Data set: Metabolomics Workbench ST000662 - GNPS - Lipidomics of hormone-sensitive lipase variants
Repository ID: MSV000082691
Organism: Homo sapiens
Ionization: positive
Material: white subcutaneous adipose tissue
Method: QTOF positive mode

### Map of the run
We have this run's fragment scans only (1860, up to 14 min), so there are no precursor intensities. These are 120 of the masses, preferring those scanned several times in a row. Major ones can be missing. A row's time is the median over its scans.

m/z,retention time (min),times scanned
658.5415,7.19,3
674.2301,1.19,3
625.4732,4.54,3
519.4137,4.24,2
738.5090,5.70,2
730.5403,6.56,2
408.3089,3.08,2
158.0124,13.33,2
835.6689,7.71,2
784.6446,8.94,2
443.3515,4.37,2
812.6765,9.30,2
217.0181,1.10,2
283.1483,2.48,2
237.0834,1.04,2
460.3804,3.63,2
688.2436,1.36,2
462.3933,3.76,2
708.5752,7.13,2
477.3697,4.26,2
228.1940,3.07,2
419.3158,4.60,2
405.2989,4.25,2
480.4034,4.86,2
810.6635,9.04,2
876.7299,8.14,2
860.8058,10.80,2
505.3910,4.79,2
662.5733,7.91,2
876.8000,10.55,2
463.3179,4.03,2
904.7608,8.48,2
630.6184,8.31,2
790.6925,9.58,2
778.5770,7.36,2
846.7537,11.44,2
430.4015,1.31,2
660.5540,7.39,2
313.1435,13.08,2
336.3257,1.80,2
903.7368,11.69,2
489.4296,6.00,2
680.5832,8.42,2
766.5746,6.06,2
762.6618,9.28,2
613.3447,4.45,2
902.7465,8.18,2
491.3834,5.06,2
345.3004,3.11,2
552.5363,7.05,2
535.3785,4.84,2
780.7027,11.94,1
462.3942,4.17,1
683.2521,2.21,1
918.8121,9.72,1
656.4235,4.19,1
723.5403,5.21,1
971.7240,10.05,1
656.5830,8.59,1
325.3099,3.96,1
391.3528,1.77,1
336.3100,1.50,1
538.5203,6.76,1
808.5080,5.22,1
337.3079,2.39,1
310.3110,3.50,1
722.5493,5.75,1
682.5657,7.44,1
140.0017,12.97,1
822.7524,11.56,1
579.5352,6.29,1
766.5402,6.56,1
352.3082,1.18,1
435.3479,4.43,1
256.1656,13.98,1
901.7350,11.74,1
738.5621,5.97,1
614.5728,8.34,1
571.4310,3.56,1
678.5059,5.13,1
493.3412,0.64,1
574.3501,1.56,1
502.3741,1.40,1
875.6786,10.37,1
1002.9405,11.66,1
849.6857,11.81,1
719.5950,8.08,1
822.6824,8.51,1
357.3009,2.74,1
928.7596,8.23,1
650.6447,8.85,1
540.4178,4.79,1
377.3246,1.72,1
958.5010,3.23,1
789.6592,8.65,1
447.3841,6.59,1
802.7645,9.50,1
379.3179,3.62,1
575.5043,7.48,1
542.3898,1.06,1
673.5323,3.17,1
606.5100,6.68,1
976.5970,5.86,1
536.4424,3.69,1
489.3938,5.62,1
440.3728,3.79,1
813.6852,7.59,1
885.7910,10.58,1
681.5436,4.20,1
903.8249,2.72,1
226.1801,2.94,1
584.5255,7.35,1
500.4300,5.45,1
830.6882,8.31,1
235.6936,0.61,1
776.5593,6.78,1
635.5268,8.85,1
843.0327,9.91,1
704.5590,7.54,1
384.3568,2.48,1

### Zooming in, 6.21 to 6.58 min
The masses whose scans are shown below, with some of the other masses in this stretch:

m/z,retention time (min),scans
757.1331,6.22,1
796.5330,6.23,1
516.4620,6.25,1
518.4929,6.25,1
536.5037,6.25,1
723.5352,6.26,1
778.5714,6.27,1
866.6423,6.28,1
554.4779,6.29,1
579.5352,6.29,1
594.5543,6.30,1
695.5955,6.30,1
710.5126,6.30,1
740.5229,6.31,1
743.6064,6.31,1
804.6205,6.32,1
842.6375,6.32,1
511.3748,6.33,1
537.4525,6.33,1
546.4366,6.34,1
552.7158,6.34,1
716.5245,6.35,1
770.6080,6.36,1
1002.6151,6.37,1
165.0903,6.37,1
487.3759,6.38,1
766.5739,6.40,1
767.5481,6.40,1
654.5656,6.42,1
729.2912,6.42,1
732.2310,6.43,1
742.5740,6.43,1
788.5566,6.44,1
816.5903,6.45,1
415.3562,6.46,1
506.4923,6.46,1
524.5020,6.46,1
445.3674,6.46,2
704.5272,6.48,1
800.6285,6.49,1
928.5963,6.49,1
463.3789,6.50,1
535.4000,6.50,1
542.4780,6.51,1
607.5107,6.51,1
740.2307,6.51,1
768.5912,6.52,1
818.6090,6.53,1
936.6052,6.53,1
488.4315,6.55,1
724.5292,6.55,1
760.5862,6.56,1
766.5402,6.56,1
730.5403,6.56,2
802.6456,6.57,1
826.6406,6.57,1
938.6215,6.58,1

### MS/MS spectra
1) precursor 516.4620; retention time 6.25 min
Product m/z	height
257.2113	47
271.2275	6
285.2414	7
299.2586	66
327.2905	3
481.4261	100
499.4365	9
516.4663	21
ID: The fragments point to diacylglycerol: DG 12:0_15:0, C30H58O5, [M+NH4]+.
Annotated peaks: m/z 257.2113 C15H29O3+ | m/z 271.2275 C16H31O3+ | m/z 299.2586 C18H35O3+ | m/z 481.4261 C30H57O4+ (loss of H2O + NH3) | m/z 499.4365 C30H59O5+ (loss of NH3) | m/z 516.4663 C30H62NO5+ (precursor)

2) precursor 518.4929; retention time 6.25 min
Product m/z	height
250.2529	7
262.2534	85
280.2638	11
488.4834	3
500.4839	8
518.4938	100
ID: Ion formula C34H64NO2+; adduct and structure open. (p = 1.00).
Annotated peaks: m/z 250.2529 C17H32N+ | m/z 262.2534 C18H32N+ | m/z 280.2638 C18H34NO+ | m/z 500.4839 C34H62NO+ (loss of H2O) | m/z 518.4938 C34H64NO2+ (precursor)

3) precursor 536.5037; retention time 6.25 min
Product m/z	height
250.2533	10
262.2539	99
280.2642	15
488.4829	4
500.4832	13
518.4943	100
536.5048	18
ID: C34H66NO3+; most likely C34H65NO3 as [M+H]+. No structure assigned. (p = 1.00). Class: Sphingolipids.
Annotated peaks: m/z 250.2533 C17H32N+ | m/z 262.2539 C18H32N+ | m/z 280.2642 C18H34NO+ | m/z 500.4832 C34H62NO+ (loss of 2 H2O) | m/z 518.4943 C34H64NO2+ (loss of H2O) | m/z 536.5048 C34H66NO3+ (precursor)

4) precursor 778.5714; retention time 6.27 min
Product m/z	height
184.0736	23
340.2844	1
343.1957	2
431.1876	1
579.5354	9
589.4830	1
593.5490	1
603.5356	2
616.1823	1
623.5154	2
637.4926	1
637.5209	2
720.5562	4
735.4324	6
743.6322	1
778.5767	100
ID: Level 4: C45H81NO7P+.
Annotated peaks: m/z 184.0736 C5H15NO4P+ | m/z 579.5354 C37H71O4+ | m/z 593.5490 C38H73O4+ | m/z 603.5356 C39H71O4+ | m/z 623.5154 C38H72O4P+ | m/z 778.5767 C45H81NO7P+ (precursor)

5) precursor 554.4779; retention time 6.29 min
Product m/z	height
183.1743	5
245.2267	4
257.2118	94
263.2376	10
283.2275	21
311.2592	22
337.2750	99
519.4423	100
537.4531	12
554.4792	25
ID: The fragments point to diacylglycerol: DG 12:0_18:2, C33H60O5, [M+NH4]+.
Annotated peaks: m/z 183.1743 C12H23O+ | m/z 245.2267 C18H29+ | m/z 257.2118 C15H29O3+ | m/z 263.2376 C18H31O+ | m/z 283.2275 C17H31O3+ | m/z 311.2592 C19H35O3+ | m/z 337.2750 C21H37O3+ | m/z 519.4423 C33H59O4+ (loss of H2O + NH3) | m/z 537.4531 C33H61O5+ (loss of NH3) | m/z 554.4792 C33H64NO5+ (precursor)

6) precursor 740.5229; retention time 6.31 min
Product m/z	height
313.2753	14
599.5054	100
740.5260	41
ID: [M+H]+ of PE 36:4, C41H74NO8P (rule-based lipid annotation). Sum composition; the individual chains are not resolved.
Annotated peaks: m/z 313.2753 C19H37O3+ | m/z 599.5054 C39H67O4+ | m/z 740.5260 C41H75NO8P+ (precursor)

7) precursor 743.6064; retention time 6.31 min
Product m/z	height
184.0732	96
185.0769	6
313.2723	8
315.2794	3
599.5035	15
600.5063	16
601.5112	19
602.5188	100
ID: Lipid: SM 37:2;O2 (C42H83N2O6P, [M+H]+).
Annotated peaks: m/z 184.0732 C5H15NO4P+

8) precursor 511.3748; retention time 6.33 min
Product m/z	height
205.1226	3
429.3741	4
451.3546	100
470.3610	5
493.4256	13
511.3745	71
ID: Tentative formulas, best first: C28H51N2O6+ 0.28; C31H52NaO4+ 0.17. Losses from the precursor: C2H4O2 to 451.3546.

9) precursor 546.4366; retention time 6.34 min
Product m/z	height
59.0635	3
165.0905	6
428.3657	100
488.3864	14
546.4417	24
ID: No confident match or formula.

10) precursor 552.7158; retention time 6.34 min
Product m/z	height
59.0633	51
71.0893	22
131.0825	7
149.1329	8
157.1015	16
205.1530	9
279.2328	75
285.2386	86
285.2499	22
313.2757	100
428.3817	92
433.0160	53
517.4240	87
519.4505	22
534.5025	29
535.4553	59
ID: By mass alone: 157.1015 C12H13+, 149.1329 C11H17+.

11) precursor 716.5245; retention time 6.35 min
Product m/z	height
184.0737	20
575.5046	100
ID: Ion formula probably C39H75NO8P+. (p = 0.87). Class: Glycerophospholipids.
Annotated peaks: m/z 184.0737 C5H15NO4P+ | m/z 575.5046 C37H67O4+

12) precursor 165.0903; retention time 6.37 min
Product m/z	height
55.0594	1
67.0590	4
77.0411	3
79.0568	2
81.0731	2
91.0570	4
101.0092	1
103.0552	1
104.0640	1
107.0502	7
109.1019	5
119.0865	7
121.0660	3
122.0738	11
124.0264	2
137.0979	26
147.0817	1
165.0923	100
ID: Ion formula probably C10H13O2+. The call may need more than this one scan.

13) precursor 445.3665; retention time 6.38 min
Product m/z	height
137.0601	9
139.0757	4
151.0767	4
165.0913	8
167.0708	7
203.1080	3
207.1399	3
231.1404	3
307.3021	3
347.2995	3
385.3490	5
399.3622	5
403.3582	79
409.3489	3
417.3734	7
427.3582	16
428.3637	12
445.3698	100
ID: Ion formula C29H49O3+; adduct and structure open. (p = 0.98).
Annotated peaks: m/z 137.0601 C8H9O2+ | m/z 139.0757 C8H11O2+ | m/z 151.0767 C9H11O2+ | m/z 165.0913 C10H13O2+ | m/z 167.0708 C9H11O3+ | m/z 203.1080 C13H15O2+ | m/z 385.3490 C27H45O+ (loss of C2H4O2) | m/z 399.3622 C28H47O+ (loss of CH2O2) | m/z 403.3582 C27H47O2+ (loss of C2H2O) | m/z 417.3734 C28H49O2+ (loss of CO) | m/z 427.3582 C29H47O2+ (loss of H2O) | m/z 428.3637 C29H48O2+• | m/z 445.3698 C29H49O3+ (precursor)

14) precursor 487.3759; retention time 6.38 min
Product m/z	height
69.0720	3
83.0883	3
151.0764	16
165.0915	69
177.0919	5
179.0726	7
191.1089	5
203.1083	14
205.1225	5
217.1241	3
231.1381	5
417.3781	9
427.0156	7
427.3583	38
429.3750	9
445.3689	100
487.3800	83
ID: Ion formula C31H51O4+; adduct and structure open. (p = 1.00). Class: Prenol lipids.
Annotated peaks: m/z 151.0764 C9H11O2+ | m/z 165.0915 C10H13O2+ | m/z 177.0919 C11H13O2+ | m/z 203.1083 C13H15O2+ | m/z 205.1225 C13H17O2+ | m/z 231.1381 C15H19O2+ | m/z 427.3583 C29H47O2+ (loss of C2H4O2) | m/z 429.3750 C29H49O2+ (loss of C2H2O2) | m/z 445.3689 C29H49O3+ (loss of C2H2O) | m/z 487.3800 C31H51O4+ (precursor)

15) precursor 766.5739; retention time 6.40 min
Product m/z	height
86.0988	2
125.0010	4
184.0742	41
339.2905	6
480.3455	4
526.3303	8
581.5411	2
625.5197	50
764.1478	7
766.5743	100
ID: Level 3: PC O-36:5 | C44H80NO7P | [M+H]+.
Annotated peaks: m/z 125.0010 C2H6O4P+ | m/z 184.0742 C5H15NO4P+ | m/z 339.2905 C21H39O3+ | m/z 480.3455 C24H51NO6P+ | m/z 526.3303 C28H49NO6P+ | m/z 766.5743 C44H81NO7P+ (precursor)

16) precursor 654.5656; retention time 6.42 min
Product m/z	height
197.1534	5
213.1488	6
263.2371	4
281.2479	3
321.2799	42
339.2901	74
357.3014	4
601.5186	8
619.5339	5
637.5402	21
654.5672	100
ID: C39H76NO6+; most likely C39H72O6 as [M+NH4]+. No structure assigned. (p = 0.99). Class: Fatty Acyls.
Annotated peaks: m/z 197.1534 C12H21O2+ | m/z 213.1488 C12H21O3+ | m/z 263.2371 C18H31O+ | m/z 281.2479 C18H33O2+ | m/z 321.2799 C21H37O2+ | m/z 339.2901 C21H39O3+ | m/z 357.3014 C21H41O4+ | m/z 601.5186 C39H69O4+ (loss of 2 H2O + NH3) | m/z 619.5339 C39H71O5+ (loss of H2O + NH3) | m/z 637.5402 C39H73O6+ (loss of NH3) | m/z 654.5672 C39H76NO6+ (precursor)
Candidates for C39H72O6 [M+NH4]+, with the chance of each: CCCCCCCCC1OC1CCCCCCCC(=O)OCC(C)OC(=O)CCCCCCCC1OC1CCCCCCCC, p=21% | CCCCCCCCC1OC1CCCCCCCC(=O)OCCCOC(=O)CCCCCCCC1OC1CCCCCCCC, p=18% | CCCCCCC(O)CC=CCCCCCCCC(=O)OCCCOC(=O)CCCCCCCC=CCC(O)CCCCCC, p=5% | other, p=56%

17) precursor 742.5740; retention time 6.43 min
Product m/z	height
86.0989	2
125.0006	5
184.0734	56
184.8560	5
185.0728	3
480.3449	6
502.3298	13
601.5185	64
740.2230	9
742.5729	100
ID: Level 3: PC O-34:3 | C42H80NO7P | [M+H]+.
Annotated peaks: m/z 125.0006 C2H6O4P+ | m/z 184.0734 C5H15NO4P+ | m/z 480.3449 C24H51NO6P+ | m/z 502.3298 C26H49NO6P+ | m/z 601.5185 C39H69O4+ | m/z 742.5729 C42H81NO7P+ (precursor)

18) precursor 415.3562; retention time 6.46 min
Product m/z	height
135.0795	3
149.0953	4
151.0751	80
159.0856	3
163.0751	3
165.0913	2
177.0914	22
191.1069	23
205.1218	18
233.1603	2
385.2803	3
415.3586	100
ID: Ion formula C28H47O2+; adduct and structure open. (p = 0.99).
Annotated peaks: m/z 151.0751 C9H11O2+ | m/z 177.0914 C11H13O2+ | m/z 191.1069 C12H15O2+ | m/z 205.1218 C13H17O2+ | m/z 415.3586 C28H47O2+ (precursor)

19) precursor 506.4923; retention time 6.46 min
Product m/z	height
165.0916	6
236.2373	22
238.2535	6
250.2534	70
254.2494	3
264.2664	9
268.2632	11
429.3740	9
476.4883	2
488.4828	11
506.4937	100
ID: C33H64NO2+; most likely C33H65NO3 as [M+H-H2O]+. No structure assigned. (p = 0.96). Class: Sphingolipids.
Annotated peaks: m/z 165.0916 C10H13O2+ | m/z 236.2373 C16H30N+ | m/z 238.2535 C16H32N+ | m/z 250.2534 C17H32N+ | m/z 254.2494 C16H32NO+ | m/z 268.2632 C17H34NO+ | m/z 488.4828 C33H62NO+ (loss of H2O) | m/z 506.4937 C33H64NO2+ (precursor)

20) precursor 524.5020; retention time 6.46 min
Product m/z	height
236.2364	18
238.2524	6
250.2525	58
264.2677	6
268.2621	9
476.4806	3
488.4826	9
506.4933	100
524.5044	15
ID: Elutes with scan 19, and the two masses fit one molecule, C33H65NO3, as [M+H-H2O]+ there and [M+H]+ here. A weak lead: Cer 33:1;O2, C33H65NO3, [M+H]+. (p = 0.52).
Annotated peaks: m/z 238.2524 C16H32N+ | m/z 250.2525 C17H32N+ | m/z 264.2677 C18H34N+ | m/z 488.4826 C33H62NO+ (loss of 2 H2O) | m/z 506.4933 C33H64NO2+ (loss of H2O) | m/z 524.5044 C33H66NO3+ (precursor)

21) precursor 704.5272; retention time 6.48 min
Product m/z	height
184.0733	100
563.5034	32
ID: Ion formula C38H75NO8P+; adduct and structure open. (p = 1.00). Class: Glycerophospholipids.
Annotated peaks: m/z 184.0733 C5H15NO4P+ | m/z 563.5034 C36H67O4+

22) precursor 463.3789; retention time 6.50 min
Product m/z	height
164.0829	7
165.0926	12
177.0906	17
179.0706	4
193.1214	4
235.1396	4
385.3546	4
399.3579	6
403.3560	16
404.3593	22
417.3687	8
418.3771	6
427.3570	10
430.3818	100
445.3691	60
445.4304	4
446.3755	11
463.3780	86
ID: C29H51O4+; most likely C29H50O4 as [M+H]+. No structure assigned.

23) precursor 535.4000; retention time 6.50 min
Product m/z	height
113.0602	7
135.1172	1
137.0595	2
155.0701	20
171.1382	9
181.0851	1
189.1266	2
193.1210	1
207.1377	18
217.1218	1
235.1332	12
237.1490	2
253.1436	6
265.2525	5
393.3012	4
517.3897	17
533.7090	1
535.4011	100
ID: Ion formula probably C32H55O6+. (p = 0.90).
Annotated peaks: m/z 113.0602 C6H9O2+ | m/z 135.1172 C10H15+ | m/z 137.0595 C8H9O2+ | m/z 155.0701 C8H11O3+ | m/z 171.1382 C10H19O2+ | m/z 207.1377 C13H19O2+ | m/z 217.1218 C14H17O2+ | m/z 235.1332 C14H19O3+ | m/z 237.1490 C14H21O3+ | m/z 253.1436 C14H21O4+ | m/z 265.2525 C18H33O+ | m/z 393.3012 C24H41O4+ | m/z 517.3897 C32H53O5+ (loss of H2O) | m/z 535.4011 C32H55O6+ (precursor)

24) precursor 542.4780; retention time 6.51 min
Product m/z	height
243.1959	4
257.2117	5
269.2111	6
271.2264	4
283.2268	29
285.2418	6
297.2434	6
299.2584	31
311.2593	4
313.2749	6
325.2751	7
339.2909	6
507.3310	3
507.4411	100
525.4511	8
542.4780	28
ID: [M+NH4]+ of DG 14:1_15:0, C32H60O5 (rule-based lipid annotation). Chain lengths come from the fragments; sn-positions and double-bond positions are open.
Annotated peaks: m/z 257.2117 C15H29O3+ | m/z 269.2111 C16H29O3+ | m/z 283.2268 C17H31O3+ | m/z 285.2418 C17H33O3+ | m/z 297.2434 C18H33O3+ | m/z 299.2584 C18H35O3+ | m/z 311.2593 C19H35O3+ | m/z 313.2749 C19H37O3+ | m/z 325.2751 C20H37O3+ | m/z 339.2909 C21H39O3+ | m/z 507.4411 C32H59O4+ (loss of H2O + NH3) | m/z 525.4511 C32H61O5+ (loss of NH3) | m/z 542.4780 C32H64NO5+ (precursor)

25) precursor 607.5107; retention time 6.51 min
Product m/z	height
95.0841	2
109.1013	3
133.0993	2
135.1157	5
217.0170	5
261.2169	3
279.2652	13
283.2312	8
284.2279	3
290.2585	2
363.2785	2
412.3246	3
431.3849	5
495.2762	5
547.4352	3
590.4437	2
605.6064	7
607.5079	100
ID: By mass alone: 109.1013 C8H13+.

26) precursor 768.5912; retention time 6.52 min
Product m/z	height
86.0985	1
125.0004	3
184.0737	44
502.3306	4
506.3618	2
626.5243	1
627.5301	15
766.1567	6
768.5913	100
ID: Level 3: PC O-36:4 | C44H82NO7P | [M+H]+. Sum composition; the individual chains are not resolved.
Annotated peaks: m/z 125.0004 C2H6O4P+ | m/z 184.0737 C5H15NO4P+ | m/z 502.3306 C26H49NO6P+ | m/z 506.3618 C26H53NO6P+ | m/z 768.5913 C44H83NO7P+ (precursor)

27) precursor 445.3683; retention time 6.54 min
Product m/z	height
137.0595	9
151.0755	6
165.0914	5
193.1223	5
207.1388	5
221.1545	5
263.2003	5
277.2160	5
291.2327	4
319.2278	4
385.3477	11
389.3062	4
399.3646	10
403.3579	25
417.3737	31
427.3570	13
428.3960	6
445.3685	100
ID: Ion formula C29H49O3+; adduct and structure open. (p = 0.97).
Annotated peaks: m/z 137.0595 C8H9O2+ | m/z 151.0755 C9H11O2+ | m/z 165.0914 C10H13O2+ | m/z 193.1223 C12H17O2+ | m/z 207.1388 C13H19O2+ | m/z 221.1545 C14H21O2+ | m/z 263.2003 C17H27O2+ | m/z 277.2160 C18H29O2+ | m/z 291.2327 C19H31O2+ | m/z 319.2278 C20H31O3+ | m/z 385.3477 C27H45O+ (loss of C2H4O2) | m/z 389.3062 C25H41O3+ (loss of C4H8) | m/z 399.3646 C28H47O+ (loss of CH2O2) | m/z 403.3579 C27H47O2+ (loss of C2H2O) | m/z 417.3737 C28H49O2+ (loss of CO) | m/z 427.3570 C29H47O2+ (loss of H2O) | m/z 445.3685 C29H49O3+ (precursor)

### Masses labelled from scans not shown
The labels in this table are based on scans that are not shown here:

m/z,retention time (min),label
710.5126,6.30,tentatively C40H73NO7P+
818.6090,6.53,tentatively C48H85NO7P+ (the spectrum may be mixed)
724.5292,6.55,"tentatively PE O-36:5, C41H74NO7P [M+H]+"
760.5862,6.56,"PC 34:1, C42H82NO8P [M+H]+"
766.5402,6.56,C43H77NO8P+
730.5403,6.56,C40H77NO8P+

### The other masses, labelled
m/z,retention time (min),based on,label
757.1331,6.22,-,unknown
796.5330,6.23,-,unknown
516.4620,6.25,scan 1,"DG 12:0_15:0, C30H58O5 [M+NH4]+"
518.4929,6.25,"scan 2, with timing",probably [M+H-H2O]+ of the molecule that gives 536.5037 (C34H65NO3)
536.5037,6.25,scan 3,probably C34H65NO3 [M+H]+
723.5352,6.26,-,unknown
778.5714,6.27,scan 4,C45H81NO7P+
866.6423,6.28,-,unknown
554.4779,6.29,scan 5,"DG 12:0_18:2, C33H60O5 [M+NH4]+"
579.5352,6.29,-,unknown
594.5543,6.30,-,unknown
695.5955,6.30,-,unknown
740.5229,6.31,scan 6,"PE 36:4, C41H74NO8P [M+H]+"
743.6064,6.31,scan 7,"SM 37:2;O2, C42H83N2O6P [M+H]+"
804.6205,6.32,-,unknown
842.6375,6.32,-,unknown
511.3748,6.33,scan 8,unknown
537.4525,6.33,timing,probably [M+H]+ of the molecule that gives 554.4779 (DG 12:0_18:2)
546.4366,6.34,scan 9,unknown
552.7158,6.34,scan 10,unknown
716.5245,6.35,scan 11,tentatively C39H75NO8P+
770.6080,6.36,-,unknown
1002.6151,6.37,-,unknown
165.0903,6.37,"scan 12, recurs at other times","tentatively C10H13O2+ (perhaps background, or a peak's tail)"
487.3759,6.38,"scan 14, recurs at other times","C31H51O4+ (perhaps background, or a peak's tail)"
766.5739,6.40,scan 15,"PC O-36:5, C44H80NO7P [M+H]+"
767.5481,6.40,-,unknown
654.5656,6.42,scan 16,probably C39H72O6 [M+NH4]+
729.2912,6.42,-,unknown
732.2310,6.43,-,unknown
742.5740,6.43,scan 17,"PC O-34:3, C42H80NO7P [M+H]+"
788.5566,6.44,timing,probably [M+Na]+ of the molecule that gives 766.5739 (PC O-36:5)
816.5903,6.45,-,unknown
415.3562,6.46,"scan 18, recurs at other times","C28H47O2+ (perhaps background, or a peak's tail)"
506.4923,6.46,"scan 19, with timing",probably [M+H-H2O]+ of the molecule that gives 524.5020 (tentatively Cer 33:1;O2)
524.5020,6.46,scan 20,"tentatively Cer 33:1;O2, C33H65NO3 [M+H]+"
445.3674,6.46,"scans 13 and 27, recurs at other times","C29H49O3+ (perhaps background, or a peak's tail)"
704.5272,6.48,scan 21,C38H75NO8P+
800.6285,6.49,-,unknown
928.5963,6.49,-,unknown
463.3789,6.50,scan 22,probably C29H50O4 [M+H]+
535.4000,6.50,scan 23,tentatively C32H55O6+
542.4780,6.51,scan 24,"DG 14:1_15:0, C32H60O5 [M+NH4]+"
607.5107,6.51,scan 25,unknown
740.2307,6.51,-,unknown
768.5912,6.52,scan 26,"PC O-36:4, C44H82NO7P [M+H]+"
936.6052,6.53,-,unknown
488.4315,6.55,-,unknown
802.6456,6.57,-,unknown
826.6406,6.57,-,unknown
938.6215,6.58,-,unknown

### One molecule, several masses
- At 6.25 min, 2 masses probably come from one molecule, C34H65NO3: 536.5037 [M+H]+ and 518.4929 [M+H-H2O]+.
- At 6.29 min, 2 masses probably come from one molecule, DG 12:0_18:2 (C33H60O5): 554.4779 [M+NH4]+ and 537.4525 [M+H]+.
- At 6.40 min, 2 masses probably come from one molecule, PC O-36:5 (C44H80NO7P): 766.5739 [M+H]+ and 788.5566 [M+Na]+.
- At 6.46 min, 2 masses probably come from one molecule, tentatively Cer 33:1;O2 (C33H65NO3): 524.5020 [M+H]+ and 506.4923 [M+H-H2O]+.